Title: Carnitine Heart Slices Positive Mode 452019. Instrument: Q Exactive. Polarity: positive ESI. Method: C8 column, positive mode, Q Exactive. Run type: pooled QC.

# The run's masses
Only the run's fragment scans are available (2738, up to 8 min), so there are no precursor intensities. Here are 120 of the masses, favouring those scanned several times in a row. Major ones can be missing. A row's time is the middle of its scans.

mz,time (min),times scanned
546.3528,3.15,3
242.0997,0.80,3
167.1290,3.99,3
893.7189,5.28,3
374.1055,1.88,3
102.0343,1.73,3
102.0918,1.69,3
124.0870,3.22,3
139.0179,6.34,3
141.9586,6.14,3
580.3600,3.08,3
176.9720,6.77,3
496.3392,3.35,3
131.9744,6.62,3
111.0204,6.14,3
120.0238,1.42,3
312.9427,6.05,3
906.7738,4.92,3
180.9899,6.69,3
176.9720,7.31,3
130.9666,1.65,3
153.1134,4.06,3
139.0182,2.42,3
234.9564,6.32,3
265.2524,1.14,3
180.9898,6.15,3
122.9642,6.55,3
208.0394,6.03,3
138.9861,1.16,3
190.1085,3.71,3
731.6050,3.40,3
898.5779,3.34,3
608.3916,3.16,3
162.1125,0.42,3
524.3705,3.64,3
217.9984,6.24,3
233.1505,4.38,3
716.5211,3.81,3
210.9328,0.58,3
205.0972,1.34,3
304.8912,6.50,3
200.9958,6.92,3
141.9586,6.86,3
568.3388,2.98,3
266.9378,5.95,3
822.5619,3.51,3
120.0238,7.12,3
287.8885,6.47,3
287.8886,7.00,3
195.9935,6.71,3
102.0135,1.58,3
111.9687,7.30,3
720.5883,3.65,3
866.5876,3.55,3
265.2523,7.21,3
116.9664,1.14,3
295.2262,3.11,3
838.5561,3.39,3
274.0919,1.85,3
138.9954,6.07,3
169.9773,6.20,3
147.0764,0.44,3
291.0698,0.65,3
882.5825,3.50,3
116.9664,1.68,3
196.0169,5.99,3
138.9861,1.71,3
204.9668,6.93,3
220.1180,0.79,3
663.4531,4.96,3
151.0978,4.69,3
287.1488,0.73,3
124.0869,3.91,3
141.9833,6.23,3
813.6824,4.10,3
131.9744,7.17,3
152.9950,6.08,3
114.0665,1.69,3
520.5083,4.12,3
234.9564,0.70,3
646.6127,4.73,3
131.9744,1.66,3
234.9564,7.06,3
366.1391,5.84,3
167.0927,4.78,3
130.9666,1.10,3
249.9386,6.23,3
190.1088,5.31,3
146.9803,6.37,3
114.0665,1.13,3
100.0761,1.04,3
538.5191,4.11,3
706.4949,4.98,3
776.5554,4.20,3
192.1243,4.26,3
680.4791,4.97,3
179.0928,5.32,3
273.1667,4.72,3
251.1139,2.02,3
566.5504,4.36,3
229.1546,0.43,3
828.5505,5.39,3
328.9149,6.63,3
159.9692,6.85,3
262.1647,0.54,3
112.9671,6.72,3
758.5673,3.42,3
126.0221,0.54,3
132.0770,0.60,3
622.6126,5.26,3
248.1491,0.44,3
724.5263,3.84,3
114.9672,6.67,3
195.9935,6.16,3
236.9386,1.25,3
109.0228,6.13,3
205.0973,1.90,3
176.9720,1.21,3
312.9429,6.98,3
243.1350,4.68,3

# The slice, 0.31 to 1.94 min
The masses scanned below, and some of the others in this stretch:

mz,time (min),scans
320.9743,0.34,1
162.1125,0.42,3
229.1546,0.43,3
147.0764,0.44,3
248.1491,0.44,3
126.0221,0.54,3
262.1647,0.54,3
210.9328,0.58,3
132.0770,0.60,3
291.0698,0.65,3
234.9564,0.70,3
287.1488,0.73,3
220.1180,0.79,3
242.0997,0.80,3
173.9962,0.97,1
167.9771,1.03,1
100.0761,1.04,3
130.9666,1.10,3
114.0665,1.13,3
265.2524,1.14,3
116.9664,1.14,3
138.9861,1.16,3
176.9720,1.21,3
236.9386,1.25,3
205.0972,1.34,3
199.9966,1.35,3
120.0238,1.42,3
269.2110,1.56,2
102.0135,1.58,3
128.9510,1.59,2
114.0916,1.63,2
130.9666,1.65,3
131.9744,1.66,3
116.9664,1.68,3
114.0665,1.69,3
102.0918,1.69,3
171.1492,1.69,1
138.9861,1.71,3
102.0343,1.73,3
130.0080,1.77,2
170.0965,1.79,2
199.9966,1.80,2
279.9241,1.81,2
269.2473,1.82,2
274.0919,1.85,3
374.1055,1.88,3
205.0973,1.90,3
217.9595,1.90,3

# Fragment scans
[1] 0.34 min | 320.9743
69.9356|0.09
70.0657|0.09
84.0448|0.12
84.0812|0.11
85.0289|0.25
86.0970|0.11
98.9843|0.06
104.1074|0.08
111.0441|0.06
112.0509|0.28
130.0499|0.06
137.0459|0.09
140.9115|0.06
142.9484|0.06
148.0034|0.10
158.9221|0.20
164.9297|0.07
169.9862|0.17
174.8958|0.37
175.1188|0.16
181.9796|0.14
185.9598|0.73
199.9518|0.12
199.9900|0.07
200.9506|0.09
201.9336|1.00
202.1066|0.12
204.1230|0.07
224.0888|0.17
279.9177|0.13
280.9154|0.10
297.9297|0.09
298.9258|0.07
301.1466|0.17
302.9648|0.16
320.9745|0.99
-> Losses from the precursor: H2O to 302.9648, C6H10O5 to 158.9221. Low-mass fragments fit 112.0509 C4H6N3O+, 104.1074 C5H14NO+, 86.0970 C5H12N+, 85.0289 C4H5O2+, 84.0812 C5H10N+, 84.0448 C4H6NO+, 70.0657 C4H8N+.

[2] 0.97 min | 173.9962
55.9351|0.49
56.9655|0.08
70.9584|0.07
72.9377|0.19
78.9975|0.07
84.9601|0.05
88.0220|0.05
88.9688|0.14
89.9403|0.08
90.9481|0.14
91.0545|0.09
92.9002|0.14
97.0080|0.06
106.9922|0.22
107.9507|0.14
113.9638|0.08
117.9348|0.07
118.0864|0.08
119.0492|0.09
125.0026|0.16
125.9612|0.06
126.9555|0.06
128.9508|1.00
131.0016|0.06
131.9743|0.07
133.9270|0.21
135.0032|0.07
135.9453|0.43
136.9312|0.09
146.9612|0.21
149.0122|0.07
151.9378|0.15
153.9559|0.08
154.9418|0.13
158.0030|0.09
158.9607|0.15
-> Likely inorganic or metal-containing ion. (p = 0.80)

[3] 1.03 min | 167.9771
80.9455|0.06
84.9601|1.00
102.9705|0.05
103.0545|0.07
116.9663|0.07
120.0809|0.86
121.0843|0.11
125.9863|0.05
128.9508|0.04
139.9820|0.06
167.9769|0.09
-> Unknown.

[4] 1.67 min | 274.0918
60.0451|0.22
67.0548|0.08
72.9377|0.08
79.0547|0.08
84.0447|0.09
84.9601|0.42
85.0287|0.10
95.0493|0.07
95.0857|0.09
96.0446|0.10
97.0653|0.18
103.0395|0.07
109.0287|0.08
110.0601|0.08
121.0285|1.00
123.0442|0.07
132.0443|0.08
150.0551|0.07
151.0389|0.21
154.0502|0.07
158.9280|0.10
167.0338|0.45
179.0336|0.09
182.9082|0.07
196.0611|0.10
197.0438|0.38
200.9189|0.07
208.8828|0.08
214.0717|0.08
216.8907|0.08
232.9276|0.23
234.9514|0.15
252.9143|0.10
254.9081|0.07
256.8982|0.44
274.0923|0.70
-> [M+H-H2O]+ of C11H17NO8; a weak lead is 5-N-Acetyl-2-deoxy-2,3-didehydro-neuraminic acid, CC(=O)NC1C(O)C=C(C(=O)O)OC1C(O)C(O)CO or something close to it. (p = 0.51).
Candidates, with the chance of each: 5-N-Acetyl-2-deoxy-2,3-didehydro-neuraminic acid, CC(=O)NC1C(O)C=C(C(=O)O)OC1C(O)C(O)CO as [M+H-H2O]+, p=41% | N-acetylneuraminate, CC(=O)NC1C(O)CC(O)(C(=O)O)OC1C(O)C(O)CO as [M+H-2H2O]+, p=24% | CC(=O)NC1C2CC(O)(OC1C(O)C(O)CO)C(=O)O2 as [M+H-H2O]+, p=7% | not listed, p=28%
Assigned peaks: m/z 274.0923 precursor | m/z 214.0717 C9H12NO5+ (C2H4O2 lost) | m/z 196.0611 C9H10NO4+ (C2H6O3 lost) | m/z 179.0336 C9H7O4+ | m/z 167.0338 C8H7O4+ | m/z 154.0502 C7H8NO3+ | m/z 151.0389 C8H7O3+ | m/z 150.0551 C8H8NO2+ | m/z 132.0443 C8H6NO+ | m/z 123.0442 C7H7O2+ | m/z 121.0285 C7H5O2+ | m/z 110.0601 C6H8NO+ | m/z 109.0287 C6H5O2+ | m/z 103.0395 C4H7O3+ | m/z 97.0653 C6H9O+ | m/z 96.0446 C5H6NO+ | m/z 95.0857 C7H11+ | m/z 95.0493 C6H7O+ | m/z 85.0287 C4H5O2+ | m/z 84.0447 C4H6NO+ | m/z 79.0547 C6H7+ | m/z 67.0548 C5H7+ | m/z 60.0451 C2H6NO+

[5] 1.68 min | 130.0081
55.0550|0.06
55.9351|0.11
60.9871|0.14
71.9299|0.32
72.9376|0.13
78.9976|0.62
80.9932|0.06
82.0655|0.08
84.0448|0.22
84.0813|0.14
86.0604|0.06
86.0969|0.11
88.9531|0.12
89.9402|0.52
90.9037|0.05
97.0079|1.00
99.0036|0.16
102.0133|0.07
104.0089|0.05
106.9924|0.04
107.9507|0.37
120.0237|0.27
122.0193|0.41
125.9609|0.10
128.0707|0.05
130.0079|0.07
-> No confident match or formula.

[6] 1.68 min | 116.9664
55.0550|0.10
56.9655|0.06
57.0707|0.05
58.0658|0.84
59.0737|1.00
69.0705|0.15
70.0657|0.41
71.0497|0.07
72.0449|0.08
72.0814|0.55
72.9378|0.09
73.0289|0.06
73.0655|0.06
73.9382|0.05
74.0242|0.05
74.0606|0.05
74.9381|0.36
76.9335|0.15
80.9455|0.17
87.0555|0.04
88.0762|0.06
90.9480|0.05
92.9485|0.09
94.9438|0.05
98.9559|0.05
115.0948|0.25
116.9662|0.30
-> Losses from the precursor: 2 H2O to 80.9455.

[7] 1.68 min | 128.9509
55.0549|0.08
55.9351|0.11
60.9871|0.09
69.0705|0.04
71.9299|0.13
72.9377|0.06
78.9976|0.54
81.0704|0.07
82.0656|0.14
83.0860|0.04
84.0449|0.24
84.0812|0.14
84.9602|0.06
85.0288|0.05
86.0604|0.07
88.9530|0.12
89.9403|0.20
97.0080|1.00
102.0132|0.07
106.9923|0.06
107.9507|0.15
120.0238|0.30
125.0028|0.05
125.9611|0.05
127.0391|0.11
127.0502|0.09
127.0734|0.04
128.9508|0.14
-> Not annotated.

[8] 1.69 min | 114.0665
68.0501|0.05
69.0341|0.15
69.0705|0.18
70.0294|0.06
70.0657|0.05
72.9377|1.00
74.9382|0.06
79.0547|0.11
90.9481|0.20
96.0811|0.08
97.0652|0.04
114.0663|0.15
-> Best ion formula, uncertain: C4H8N3O+.

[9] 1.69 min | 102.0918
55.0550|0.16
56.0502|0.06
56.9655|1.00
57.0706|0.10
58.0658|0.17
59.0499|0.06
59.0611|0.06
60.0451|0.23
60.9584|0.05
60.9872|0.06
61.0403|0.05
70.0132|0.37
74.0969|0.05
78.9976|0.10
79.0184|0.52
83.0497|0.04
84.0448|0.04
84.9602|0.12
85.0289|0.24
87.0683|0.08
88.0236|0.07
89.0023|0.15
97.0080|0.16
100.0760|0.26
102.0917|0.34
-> Best ion formula, uncertain: C5H12NO+. Some main peaks are unassigned, so the spectrum may be mixed.

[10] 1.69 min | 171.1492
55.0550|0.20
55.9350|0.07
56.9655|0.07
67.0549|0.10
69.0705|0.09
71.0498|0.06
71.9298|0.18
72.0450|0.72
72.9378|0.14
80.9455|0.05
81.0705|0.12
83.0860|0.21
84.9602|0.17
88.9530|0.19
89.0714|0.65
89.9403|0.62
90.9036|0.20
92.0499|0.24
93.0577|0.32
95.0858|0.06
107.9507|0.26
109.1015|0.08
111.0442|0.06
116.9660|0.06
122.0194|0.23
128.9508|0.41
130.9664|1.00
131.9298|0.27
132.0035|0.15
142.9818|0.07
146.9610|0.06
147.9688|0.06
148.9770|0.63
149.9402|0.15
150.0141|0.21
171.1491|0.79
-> Best ion formula, uncertain: C9H19N2O+. This scan alone may not settle the call.

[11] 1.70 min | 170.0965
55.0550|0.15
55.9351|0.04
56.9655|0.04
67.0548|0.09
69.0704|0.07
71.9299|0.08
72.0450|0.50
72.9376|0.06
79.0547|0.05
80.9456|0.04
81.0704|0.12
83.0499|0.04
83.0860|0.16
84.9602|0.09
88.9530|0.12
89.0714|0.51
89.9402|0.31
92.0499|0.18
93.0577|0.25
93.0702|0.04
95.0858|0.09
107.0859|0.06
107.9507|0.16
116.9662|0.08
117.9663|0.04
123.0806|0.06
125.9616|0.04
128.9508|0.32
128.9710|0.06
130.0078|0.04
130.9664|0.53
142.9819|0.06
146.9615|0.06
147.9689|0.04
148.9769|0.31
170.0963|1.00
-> Best ion formula, uncertain: C12H12N+. Some main peaks are unassigned, so the spectrum may be mixed.

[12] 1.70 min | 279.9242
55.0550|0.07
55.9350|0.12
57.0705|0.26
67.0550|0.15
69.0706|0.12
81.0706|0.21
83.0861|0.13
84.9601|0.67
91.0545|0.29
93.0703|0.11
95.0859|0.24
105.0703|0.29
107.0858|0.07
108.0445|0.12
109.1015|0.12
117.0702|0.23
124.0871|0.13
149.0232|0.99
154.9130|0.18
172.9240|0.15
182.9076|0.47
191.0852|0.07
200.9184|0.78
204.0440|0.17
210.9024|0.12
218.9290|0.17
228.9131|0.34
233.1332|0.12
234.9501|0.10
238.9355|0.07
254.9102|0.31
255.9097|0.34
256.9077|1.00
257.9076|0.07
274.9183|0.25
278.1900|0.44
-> Low-mass fragments fit 69.0706 C5H9+, 67.0550 C5H7+, 57.0705 C4H9+, 55.0550 C4H7+.

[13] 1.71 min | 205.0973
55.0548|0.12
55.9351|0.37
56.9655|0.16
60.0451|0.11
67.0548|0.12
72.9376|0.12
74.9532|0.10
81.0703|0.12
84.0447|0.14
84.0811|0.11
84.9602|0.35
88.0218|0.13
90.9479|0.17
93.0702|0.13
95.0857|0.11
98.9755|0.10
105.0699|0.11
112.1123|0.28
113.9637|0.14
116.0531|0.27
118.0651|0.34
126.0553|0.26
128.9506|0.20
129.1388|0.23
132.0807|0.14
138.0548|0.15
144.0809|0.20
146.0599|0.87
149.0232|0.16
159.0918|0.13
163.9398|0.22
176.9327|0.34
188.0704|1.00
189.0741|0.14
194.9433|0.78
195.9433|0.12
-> [M+H]+ of C11H12N2O2; a weak lead is Tryptophan, NC(Cc1c[nH]c2ccccc12)C(=O)O or something close to it.

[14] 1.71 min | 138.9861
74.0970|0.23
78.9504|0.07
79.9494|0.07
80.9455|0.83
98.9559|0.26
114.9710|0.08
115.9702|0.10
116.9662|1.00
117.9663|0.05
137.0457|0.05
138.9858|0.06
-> Likely inorganic or metal-containing ion. (p = 0.80)

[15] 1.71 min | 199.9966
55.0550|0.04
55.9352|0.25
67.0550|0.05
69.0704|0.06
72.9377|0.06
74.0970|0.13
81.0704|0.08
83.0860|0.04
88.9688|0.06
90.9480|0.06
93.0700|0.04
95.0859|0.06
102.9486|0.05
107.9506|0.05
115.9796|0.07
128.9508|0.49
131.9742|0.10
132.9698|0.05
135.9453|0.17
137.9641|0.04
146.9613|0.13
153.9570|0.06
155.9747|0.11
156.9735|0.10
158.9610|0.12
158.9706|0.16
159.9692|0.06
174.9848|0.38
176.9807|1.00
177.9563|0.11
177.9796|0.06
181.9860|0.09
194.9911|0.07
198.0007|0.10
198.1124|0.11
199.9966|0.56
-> Likely inorganic or metal-containing ion. (p = 0.80)

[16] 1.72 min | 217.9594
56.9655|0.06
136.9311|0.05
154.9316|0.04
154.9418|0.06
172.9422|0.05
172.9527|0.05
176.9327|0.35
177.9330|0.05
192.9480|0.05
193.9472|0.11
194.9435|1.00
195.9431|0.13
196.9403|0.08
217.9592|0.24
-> Likely inorganic or metal-containing ion. (p = 0.80)

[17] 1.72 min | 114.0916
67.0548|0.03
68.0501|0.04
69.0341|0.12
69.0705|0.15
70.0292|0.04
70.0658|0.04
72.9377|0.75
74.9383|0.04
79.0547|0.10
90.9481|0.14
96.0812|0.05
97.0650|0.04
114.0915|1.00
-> Best ion formula, uncertain: C6H12NO+.

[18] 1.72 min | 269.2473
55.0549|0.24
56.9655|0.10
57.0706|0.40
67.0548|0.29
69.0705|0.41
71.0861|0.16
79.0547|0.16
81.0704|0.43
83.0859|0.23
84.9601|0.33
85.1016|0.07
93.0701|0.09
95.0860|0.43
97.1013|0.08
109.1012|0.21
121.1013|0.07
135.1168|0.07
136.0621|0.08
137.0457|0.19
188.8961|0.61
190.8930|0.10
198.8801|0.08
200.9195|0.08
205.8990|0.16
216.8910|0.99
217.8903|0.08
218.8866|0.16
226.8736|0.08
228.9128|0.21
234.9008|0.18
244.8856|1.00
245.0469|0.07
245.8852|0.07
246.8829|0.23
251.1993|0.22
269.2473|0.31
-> The ion is C17H33O2+. Some main peaks are unassigned, so the spectrum may be mixed.

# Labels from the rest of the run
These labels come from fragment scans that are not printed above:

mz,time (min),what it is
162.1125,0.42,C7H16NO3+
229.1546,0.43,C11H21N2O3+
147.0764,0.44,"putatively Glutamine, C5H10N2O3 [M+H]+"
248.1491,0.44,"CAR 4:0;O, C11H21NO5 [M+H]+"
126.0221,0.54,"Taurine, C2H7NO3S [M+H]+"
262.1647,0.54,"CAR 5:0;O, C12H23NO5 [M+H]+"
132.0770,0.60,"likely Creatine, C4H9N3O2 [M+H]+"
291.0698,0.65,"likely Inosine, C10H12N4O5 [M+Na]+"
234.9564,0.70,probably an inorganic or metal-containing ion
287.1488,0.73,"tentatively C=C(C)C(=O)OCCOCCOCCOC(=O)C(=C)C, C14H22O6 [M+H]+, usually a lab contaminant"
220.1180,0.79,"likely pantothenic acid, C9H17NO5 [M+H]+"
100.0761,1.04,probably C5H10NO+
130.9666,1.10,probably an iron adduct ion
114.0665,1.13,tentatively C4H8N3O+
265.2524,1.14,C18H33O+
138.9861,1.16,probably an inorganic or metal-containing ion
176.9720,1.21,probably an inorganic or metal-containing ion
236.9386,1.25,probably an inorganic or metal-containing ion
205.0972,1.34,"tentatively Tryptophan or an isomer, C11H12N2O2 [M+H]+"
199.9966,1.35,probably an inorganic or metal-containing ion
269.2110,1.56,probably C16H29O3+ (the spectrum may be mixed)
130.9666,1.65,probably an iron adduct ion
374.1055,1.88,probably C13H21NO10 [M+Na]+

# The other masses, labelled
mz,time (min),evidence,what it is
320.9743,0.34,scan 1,not assigned
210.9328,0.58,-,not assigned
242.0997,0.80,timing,probably [M+Na]+ of the molecule that gives 220.1180 (likely pantothenic acid)
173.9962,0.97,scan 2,probably an inorganic or metal-containing ion
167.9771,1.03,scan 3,not assigned
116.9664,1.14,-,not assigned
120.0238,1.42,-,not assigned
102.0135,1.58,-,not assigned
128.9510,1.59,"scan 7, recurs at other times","not assigned (perhaps background, or a peak's tail)"
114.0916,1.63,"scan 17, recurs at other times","tentatively C6H12NO+ (perhaps background, or a peak's tail)"
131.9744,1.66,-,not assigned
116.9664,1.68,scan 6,not assigned
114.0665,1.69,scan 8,tentatively C4H8N3O+
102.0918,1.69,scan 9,tentatively C5H12NO+ (the spectrum may be mixed)
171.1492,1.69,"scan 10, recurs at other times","tentatively C9H19N2O+ (perhaps background, or a peak's tail)"
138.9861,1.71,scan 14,probably an inorganic or metal-containing ion
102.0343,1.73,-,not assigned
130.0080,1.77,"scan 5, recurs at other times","not assigned (perhaps background, or a peak's tail)"
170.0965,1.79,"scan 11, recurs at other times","tentatively C12H12N+ (the spectrum may be mixed) (perhaps background, or a peak's tail)"
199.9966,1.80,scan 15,probably an inorganic or metal-containing ion
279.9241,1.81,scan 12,not assigned
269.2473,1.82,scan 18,probably C17H33O2+ (the spectrum may be mixed)
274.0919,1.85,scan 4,"tentatively 5-N-Acetyl-2-deoxy-2,3-didehydro-neuraminic acid or an isomer, C11H17NO8 [M+H-H2O]+"
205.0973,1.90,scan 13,"tentatively Tryptophan or an isomer, C11H12N2O2 [M+H]+"
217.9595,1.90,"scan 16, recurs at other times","probably an inorganic or metal-containing ion (perhaps background, or a peak's tail)"

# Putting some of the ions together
- At 0.79 min, 2 masses probably come from one molecule, likely pantothenic acid (C9H17NO5): 220.1180 [M+H]+ and 242.0997 [M+Na]+.